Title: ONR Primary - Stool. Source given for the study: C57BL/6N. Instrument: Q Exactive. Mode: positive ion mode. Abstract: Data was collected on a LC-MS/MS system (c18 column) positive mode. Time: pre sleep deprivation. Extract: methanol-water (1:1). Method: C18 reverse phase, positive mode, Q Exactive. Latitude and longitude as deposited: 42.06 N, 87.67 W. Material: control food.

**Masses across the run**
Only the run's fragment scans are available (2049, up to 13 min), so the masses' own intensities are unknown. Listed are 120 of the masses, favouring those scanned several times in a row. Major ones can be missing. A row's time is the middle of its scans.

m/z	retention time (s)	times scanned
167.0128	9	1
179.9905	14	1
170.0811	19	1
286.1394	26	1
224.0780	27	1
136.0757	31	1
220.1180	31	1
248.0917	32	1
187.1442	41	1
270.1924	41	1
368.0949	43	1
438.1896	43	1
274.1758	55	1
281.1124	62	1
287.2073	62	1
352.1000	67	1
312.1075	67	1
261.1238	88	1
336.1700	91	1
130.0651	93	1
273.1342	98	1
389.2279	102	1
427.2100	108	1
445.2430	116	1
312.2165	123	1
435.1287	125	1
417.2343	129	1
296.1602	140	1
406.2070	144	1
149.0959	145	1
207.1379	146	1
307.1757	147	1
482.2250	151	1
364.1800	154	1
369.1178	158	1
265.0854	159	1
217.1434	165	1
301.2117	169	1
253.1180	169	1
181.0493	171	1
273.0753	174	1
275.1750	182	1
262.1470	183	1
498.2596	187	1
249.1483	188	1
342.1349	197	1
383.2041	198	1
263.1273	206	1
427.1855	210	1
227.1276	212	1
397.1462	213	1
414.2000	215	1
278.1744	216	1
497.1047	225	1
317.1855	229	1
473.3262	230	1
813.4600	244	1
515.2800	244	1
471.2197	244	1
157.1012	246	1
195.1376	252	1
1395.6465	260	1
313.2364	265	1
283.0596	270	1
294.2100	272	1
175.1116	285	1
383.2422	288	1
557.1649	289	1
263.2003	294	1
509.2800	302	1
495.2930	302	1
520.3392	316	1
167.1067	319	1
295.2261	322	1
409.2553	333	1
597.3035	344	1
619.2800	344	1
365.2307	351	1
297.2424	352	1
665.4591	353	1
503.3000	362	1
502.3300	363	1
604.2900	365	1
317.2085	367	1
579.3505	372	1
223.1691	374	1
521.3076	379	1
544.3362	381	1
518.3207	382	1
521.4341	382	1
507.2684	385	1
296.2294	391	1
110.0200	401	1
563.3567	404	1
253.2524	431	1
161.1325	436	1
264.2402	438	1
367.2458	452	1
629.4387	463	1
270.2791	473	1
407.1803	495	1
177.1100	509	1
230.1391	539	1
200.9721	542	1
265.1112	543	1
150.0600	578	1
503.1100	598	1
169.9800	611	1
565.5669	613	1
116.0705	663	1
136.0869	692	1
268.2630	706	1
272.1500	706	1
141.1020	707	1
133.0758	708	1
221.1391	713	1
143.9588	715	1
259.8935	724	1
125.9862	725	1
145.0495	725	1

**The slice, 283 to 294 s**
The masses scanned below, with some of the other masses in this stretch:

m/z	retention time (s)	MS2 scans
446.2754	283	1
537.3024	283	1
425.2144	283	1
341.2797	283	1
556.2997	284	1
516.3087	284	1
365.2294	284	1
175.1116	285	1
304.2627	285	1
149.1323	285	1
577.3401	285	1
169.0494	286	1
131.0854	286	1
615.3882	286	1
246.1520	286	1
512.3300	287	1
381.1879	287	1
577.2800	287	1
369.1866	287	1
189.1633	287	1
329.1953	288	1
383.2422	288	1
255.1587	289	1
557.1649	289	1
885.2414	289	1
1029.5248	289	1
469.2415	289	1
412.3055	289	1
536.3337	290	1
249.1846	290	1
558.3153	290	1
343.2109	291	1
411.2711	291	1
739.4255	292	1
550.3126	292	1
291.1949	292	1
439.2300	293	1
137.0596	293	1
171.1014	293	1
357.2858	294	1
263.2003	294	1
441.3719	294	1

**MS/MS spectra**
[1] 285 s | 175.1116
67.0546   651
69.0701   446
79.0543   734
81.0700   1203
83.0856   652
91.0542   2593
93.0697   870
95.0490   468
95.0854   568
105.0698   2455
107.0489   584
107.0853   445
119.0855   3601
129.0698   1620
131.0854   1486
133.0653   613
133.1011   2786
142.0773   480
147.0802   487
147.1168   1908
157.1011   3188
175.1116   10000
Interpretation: Ion formula C12H15O+; adduct and structure open.
Annotated peaks:
- 67.0546: C5H7+
- 69.0701: C5H9+
- 79.0543: C6H7+
- 81.0700: C6H9+
- 83.0856: C6H11+
- 91.0542: C7H7+
- 93.0697: C7H9+
- 95.0490: C6H7O+
- 95.0854: C7H11+
- 105.0698: C8H9+
- 107.0489: C7H7O+
- 107.0853: C8H11+
- 119.0855: C9H11+
- 129.0698: C10H9+
- 131.0854: C10H11+
- 133.0653: C9H9O+
- 133.1011: C10H13+
- 142.0773: C11H10+•
- 147.0802: C10H11O+
- 147.1168: C11H15+
- 157.1011: C12H13+
- 175.1116: precursor

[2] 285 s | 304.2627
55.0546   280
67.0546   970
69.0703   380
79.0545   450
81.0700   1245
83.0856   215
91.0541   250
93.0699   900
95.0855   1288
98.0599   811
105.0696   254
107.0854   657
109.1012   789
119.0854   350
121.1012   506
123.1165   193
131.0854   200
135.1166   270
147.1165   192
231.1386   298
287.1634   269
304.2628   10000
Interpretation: Best ion formula, uncertain: C20H34NO+.
Annotated peaks:
- 55.0546: C4H7+
- 67.0546: C5H7+
- 69.0703: C5H9+
- 79.0545: C6H7+
- 81.0700: C6H9+
- 83.0856: C6H11+
- 91.0541: C7H7+
- 93.0699: C7H9+
- 95.0855: C7H11+
- 98.0599: C5H8NO+
- 105.0696: C8H9+
- 107.0854: C8H11+
- 109.1012: C8H13+
- 119.0854: C9H11+
- 121.1012: C9H13+
- 123.1165: C9H15+
- 131.0854: C10H11+
- 135.1166: C10H15+
- 147.1165: C11H15+
- 304.2628: precursor

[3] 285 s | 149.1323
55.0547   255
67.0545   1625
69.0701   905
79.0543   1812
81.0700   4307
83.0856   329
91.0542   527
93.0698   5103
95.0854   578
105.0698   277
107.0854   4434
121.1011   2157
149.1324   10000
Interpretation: Ion formula C11H17+; adduct and structure open.
Annotated peaks:
- 55.0547: C4H7+
- 67.0545: C5H7+
- 69.0701: C5H9+
- 79.0543: C6H7+
- 81.0700: C6H9+
- 83.0856: C6H11+
- 91.0542: C7H7+
- 93.0698: C7H9+
- 95.0854: C7H11+
- 105.0698: C8H9+
- 107.0854: C8H11+
- 121.1011: C9H13+
- 149.1324: precursor

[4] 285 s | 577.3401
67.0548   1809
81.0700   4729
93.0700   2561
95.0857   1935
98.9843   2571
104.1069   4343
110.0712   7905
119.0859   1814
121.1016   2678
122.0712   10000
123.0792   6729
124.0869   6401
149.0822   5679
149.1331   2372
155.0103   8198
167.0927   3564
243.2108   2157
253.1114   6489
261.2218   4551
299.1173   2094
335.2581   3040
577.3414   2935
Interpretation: By mass alone: 167.0927 C7H11N4O+, 149.1331 C11H17+, 149.0822 C7H9N4+, 124.0869 C6H10N3+, 122.0712 C6H8N3+, 121.1016 C9H13+, 119.0859 C9H11+, 110.0712 C5H8N3+, 104.1069 C5H14NO+, 95.0857 C7H11+, 93.0700 C7H9+, 81.0700 C6H9+, 67.0548 C5H7+. No confident formula. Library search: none.

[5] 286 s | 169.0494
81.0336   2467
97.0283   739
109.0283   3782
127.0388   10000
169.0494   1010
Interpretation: Ion formula C8H9O4+; adduct and structure open.
Annotated peaks:
- 81.0336: C5H5O+
- 97.0283: C5H5O2+
- 109.0283: C6H5O2+
- 127.0388: C6H7O3+
- 169.0494: precursor

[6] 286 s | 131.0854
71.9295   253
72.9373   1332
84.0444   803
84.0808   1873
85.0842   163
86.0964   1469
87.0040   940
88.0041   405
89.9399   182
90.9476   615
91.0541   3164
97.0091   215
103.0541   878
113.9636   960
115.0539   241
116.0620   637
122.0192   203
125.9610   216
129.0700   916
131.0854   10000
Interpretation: Losses from the precursor: C2H4 to 103.0541. By mass alone: 129.0700 C10H9+, 115.0539 C9H7+, 103.0541 C8H7+, 91.0541 C7H7+. No confident formula. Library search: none.

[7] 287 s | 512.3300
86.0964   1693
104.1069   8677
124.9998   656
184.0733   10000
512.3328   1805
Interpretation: By mass alone: 104.1069 C5H14NO+, 86.0964 C5H12N+. No confident formula. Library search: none.

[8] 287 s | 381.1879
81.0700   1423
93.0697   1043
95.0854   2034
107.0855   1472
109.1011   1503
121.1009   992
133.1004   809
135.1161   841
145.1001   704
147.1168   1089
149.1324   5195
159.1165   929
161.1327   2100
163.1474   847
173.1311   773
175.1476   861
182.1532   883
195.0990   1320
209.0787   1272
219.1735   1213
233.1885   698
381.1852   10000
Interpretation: By mass alone: 163.1474 C12H19+, 161.1327 C12H17+, 159.1165 C12H15+, 149.1324 C11H17+, 147.1168 C11H15+, 135.1161 C10H15+, 133.1004 C10H13+, 121.1009 C9H13+, 109.1011 C8H13+, 107.0855 C8H11+, 95.0854 C7H11+, 93.0697 C7H9+, 81.0700 C6H9+. No confident formula. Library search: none.

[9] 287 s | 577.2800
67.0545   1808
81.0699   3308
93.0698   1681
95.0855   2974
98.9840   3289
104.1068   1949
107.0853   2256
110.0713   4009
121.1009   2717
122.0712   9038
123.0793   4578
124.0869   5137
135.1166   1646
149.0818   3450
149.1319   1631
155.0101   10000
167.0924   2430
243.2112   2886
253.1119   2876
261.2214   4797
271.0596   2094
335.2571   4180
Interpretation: Best ion formula, uncertain: C27H46O11P+.
Annotated peaks:
- 67.0545: C5H7+
- 81.0699: C6H9+
- 93.0698: C7H9+
- 95.0855: C7H11+
- 98.9840: H4O4P+
- 107.0853: C8H11+
- 121.1009: C9H13+
- 135.1166: C10H15+
- 149.1319: C11H17+
- 155.0101: C3H8O5P+
- 243.2112: C18H27+
- 261.2214: C18H29O+
- 271.0596: C15H11O5+
- 335.2571: C21H35O3+

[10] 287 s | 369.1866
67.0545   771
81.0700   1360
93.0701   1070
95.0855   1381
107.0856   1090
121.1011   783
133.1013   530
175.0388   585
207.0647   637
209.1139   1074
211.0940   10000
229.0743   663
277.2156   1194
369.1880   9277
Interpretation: By mass alone: 133.1013 C10H13+, 121.1011 C9H13+, 107.0856 C8H11+, 95.0855 C7H11+, 93.0701 C7H9+, 81.0700 C6H9+, 67.0545 C5H7+. No confident formula. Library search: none.

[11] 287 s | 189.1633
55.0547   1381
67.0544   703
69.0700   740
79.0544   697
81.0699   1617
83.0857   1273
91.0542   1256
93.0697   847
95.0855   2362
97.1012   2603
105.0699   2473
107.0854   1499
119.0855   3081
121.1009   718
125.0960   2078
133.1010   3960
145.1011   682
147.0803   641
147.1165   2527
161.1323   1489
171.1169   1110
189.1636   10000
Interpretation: Ion formula C14H21+; adduct and structure open. May be an in-source fragment.
Annotated peaks:
- 55.0547: C4H7+
- 67.0544: C5H7+
- 69.0700: C5H9+
- 79.0544: C6H7+
- 81.0699: C6H9+
- 83.0857: C6H11+
- 91.0542: C7H7+
- 93.0697: C7H9+
- 95.0855: C7H11+
- 97.1012: C7H13+
- 105.0699: C8H9+
- 107.0854: C8H11+
- 119.0855: C9H11+
- 121.1009: C9H13+
- 133.1010: C10H13+
- 145.1011: C11H13+
- 147.1165: C11H15+
- 161.1323: C12H17+
- 189.1636: precursor

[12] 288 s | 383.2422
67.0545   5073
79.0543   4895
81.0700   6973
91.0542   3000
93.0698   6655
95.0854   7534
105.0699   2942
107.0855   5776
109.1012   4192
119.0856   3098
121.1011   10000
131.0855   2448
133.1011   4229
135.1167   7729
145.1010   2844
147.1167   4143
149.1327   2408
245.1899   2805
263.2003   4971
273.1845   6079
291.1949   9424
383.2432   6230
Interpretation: Best ion formula, uncertain: C21H35O6+.
Annotated peaks:
- 67.0545: C5H7+
- 79.0543: C6H7+
- 81.0700: C6H9+
- 91.0542: C7H7+
- 93.0698: C7H9+
- 95.0854: C7H11+
- 105.0699: C8H9+
- 107.0855: C8H11+
- 109.1012: C8H13+
- 119.0856: C9H11+
- 121.1011: C9H13+
- 131.0855: C10H11+
- 133.1011: C10H13+
- 135.1167: C10H15+
- 145.1010: C11H13+
- 147.1167: C11H15+
- 149.1327: C11H17+
- 245.1899: C17H25O+
- 263.2003: C17H27O2+
- 273.1845: C18H25O2+
- 291.1949: C18H27O3+
- 383.2432: precursor

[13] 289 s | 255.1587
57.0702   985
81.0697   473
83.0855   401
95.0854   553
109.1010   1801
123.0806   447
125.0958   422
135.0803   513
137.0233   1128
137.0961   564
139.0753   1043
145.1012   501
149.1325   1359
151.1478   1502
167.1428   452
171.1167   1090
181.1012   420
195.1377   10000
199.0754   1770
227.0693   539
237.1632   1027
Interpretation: Ion C14H23O4+, likely [M+H]+ of C14H22O4; structure open.
Annotated peaks:
- 57.0702: C4H9+
- 81.0697: C6H9+
- 83.0855: C6H11+
- 95.0854: C7H11+
- 109.1010: C8H13+
- 123.0806: C8H11O+
- 125.0958: C8H13O+
- 135.0803: C9H11O+
- 137.0233: C7H5O3+
- 137.0961: C9H13O+
- 139.0753: C8H11O2+
- 145.1012: C11H13+
- 149.1325: C11H17+
- 151.1478: C11H19+
- 167.1428: C11H19O+
- 171.1167: C13H15+
- 195.1377: C12H19O2+

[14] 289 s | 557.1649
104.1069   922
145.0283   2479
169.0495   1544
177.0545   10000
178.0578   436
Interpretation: Ion formula C28H29O12+; adduct and structure open.
Annotated peaks:
- 145.0283: C9H5O2+
- 169.0495: C8H9O4+
- 177.0545: C10H9O3+

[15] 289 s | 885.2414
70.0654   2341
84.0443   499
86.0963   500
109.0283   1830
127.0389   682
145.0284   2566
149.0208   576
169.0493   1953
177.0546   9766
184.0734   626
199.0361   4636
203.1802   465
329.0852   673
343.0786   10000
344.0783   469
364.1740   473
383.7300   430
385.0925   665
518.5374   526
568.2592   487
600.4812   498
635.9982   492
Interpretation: By mass alone: 127.0389 C6H7O3+, 109.0283 C6H5O2+, 70.0654 C4H8N+. No confident formula. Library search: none.

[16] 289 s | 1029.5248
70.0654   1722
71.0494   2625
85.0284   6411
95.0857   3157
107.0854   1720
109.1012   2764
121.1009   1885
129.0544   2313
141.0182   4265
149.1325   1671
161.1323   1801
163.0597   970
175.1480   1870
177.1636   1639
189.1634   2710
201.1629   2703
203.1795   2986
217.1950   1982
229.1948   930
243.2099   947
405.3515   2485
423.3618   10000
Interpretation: By mass alone: 161.1323 C12H17+, 149.1325 C11H17+, 129.0544 C6H9O3+, 121.1009 C9H13+, 109.1012 C8H13+, 107.0854 C8H11+, 95.0857 C7H11+, 85.0284 C4H5O2+, 71.0494 C4H7O+, 70.0654 C4H8N+. No confident formula. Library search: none.

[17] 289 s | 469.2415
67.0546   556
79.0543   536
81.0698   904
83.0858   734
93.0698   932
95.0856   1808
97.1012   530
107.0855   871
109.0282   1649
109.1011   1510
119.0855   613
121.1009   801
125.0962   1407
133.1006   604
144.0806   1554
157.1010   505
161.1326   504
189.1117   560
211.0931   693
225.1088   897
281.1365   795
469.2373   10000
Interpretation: By mass alone: 161.1326 C12H17+, 157.1010 C12H13+, 144.0806 C10H10N+, 133.1006 C10H13+, 125.0962 C8H13O+, 121.1009 C9H13+, 119.0855 C9H11+, 109.1011 C8H13+, 109.0282 C6H5O2+, 107.0855 C8H11+, 97.1012 C7H13+, 95.0856 C7H11+, 93.0698 C7H9+, 83.0858 C6H11+, 81.0698 C6H9+, 79.0543 C6H7+, 67.0546 C5H7+. No confident formula. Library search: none.

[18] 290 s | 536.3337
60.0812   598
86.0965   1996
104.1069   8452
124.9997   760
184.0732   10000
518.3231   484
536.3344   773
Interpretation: A weak lead: LPC 18:2;O, C26H50NO8P, [M+H]+.
Annotated peaks:
- 60.0812: C3H10N+
- 86.0965: C5H12N+
- 104.1069: C5H14NO+
- 124.9997: C2H6O4P+
- 184.0732: C5H15NO4P+
- 518.3231: C26H49NO7P+
- 536.3344: precursor

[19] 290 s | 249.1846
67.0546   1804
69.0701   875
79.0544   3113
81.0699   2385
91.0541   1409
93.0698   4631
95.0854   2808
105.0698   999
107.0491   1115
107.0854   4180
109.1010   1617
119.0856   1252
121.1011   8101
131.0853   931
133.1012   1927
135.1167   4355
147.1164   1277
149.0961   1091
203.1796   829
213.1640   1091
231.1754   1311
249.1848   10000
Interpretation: Ion formula C16H25O2+; adduct and structure open.
Annotated peaks:
- 67.0546: C5H7+
- 69.0701: C5H9+
- 79.0544: C6H7+
- 81.0699: C6H9+
- 91.0541: C7H7+
- 93.0698: C7H9+
- 95.0854: C7H11+
- 105.0698: C8H9+
- 107.0491: C7H7O+
- 107.0854: C8H11+
- 109.1010: C8H13+
- 119.0856: C9H11+
- 121.1011: C9H13+
- 131.0853: C10H11+
- 133.1012: C10H13+
- 135.1167: C10H15+
- 147.1164: C11H15+
- 149.0961: C10H13O+
- 203.1796: C15H23+
- 213.1640: C16H21+
- 249.1848: precursor

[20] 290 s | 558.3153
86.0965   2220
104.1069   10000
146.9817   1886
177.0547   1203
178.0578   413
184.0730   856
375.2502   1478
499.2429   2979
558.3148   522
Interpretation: Elutes with scan 18, and the two masses fit one molecule, C26H50NO8P, as [M+H]+ there and [M+Na]+ here. That would make the ion C26H50NNaO8P+.
Annotated peaks:
- 86.0965: C5H12N+
- 104.1069: C5H14NO+
- 146.9817: C2H5NaO4P+
- 177.0547: C10H9O3+
- 375.2502: C21H36NaO4+
- 499.2429: C23H41NaO8P+
- 558.3148: precursor

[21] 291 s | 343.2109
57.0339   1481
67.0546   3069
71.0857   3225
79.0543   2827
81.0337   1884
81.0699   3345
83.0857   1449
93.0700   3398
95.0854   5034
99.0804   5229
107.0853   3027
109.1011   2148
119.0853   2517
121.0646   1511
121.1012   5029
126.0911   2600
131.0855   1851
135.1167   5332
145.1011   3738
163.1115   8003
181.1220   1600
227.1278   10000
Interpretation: Precursor ion composition C18H31O6+; no structure assigned.
Annotated peaks:
- 57.0339: C3H5O+
- 67.0546: C5H7+
- 71.0857: C5H11+
- 79.0543: C6H7+
- 81.0337: C5H5O+
- 81.0699: C6H9+
- 83.0857: C6H11+
- 93.0700: C7H9+
- 95.0854: C7H11+
- 99.0804: C6H11O+
- 107.0853: C8H11+
- 109.1011: C8H13+
- 119.0853: C9H11+
- 121.0646: C8H9O+
- 121.1012: C9H13+
- 131.0855: C10H11+
- 135.1167: C10H15+
- 145.1011: C11H13+
- 163.1115: C11H15O+
- 181.1220: C11H17O2+
- 227.1278: C12H19O4+

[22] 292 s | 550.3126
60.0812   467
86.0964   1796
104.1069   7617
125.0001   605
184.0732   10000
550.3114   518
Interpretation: Ion formula C26H49NO9P+; adduct and structure open. Class: Glycerophospholipids.
Annotated peaks:
- 60.0812: C3H10N+
- 86.0964: C5H12N+
- 104.1069: C5H14NO+
- 125.0001: C2H6O4P+
- 184.0732: C5H15NO4P+
- 550.3114: precursor

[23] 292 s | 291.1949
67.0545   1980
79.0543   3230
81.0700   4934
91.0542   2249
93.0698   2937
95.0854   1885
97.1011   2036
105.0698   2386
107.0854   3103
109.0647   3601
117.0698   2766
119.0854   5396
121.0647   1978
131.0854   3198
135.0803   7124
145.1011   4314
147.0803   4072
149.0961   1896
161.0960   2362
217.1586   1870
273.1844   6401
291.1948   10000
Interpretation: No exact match. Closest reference: FA 18:2;O3 ([M+H-2H2O]+ 293.2111), shifted by -2.0157 (-H2). Ion formula C18H27O3+. The link is tentative.
Annotated peaks:
- 67.0545: C5H7+
- 79.0543: C6H7+
- 81.0700: C6H9+
- 91.0542: C7H7+
- 93.0698: C7H9+
- 95.0854: C7H11+
- 97.1011: C7H13+
- 105.0698: C8H9+
- 107.0854: C8H11+
- 109.0647: C7H9O+
- 117.0698: C9H9+
- 119.0854: C9H11+
- 121.0647: C8H9O+
- 131.0854: C10H11+
- 135.0803: C9H11O+
- 145.1011: C11H13+
- 147.0803: C10H11O+
- 149.0961: C10H13O+
- 161.0960: C11H13O+
- 273.1844: C18H25O2+
- 291.1948: precursor

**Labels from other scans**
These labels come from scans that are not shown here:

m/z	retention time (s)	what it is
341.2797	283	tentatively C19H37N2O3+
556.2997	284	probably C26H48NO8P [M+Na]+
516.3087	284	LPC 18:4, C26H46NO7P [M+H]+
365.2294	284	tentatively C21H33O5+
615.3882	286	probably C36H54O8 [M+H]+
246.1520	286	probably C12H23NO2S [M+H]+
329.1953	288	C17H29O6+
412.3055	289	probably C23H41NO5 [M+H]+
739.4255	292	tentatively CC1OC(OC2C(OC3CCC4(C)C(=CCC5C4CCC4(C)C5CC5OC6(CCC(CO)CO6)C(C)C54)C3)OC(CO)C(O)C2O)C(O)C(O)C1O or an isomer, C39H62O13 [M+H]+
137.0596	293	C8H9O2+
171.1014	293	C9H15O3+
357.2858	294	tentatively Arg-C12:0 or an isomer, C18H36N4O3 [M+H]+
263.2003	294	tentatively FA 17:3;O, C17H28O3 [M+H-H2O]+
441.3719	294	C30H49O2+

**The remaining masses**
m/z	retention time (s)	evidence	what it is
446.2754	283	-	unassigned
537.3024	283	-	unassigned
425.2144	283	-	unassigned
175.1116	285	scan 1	C12H15O+
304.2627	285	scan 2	tentatively C20H34NO+
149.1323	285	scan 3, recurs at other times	C11H17+ (perhaps background, or a peak's tail)
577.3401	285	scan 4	unassigned
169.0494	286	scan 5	C8H9O4+
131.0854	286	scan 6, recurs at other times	unassigned (perhaps background, or a peak's tail)
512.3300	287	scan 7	unassigned
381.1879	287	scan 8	unassigned
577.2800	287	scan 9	tentatively C27H46O11P+
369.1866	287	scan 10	unassigned
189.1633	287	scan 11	C14H21+
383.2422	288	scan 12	tentatively C21H35O6+
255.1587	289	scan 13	probably C14H22O4 [M+H]+
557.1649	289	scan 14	C28H29O12+
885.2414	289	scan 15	unassigned
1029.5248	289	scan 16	unassigned
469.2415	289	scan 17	unassigned
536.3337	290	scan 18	tentatively LPC 18:2;O, C26H50NO8P [M+H]+
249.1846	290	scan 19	C16H25O2+
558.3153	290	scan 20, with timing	probably [M+Na]+ of the molecule that gives 536.3337 (tentatively LPC 18:2;O)
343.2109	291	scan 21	C18H31O6+
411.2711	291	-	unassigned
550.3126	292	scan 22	C26H49NO9P+
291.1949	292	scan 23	C18H27O3+
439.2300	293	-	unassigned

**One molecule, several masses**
- At 290 s, 2 masses probably come from one molecule, tentatively LPC 18:2;O (C26H50NO8P): 536.3337 [M+H]+ and 558.3153 [M+Na]+.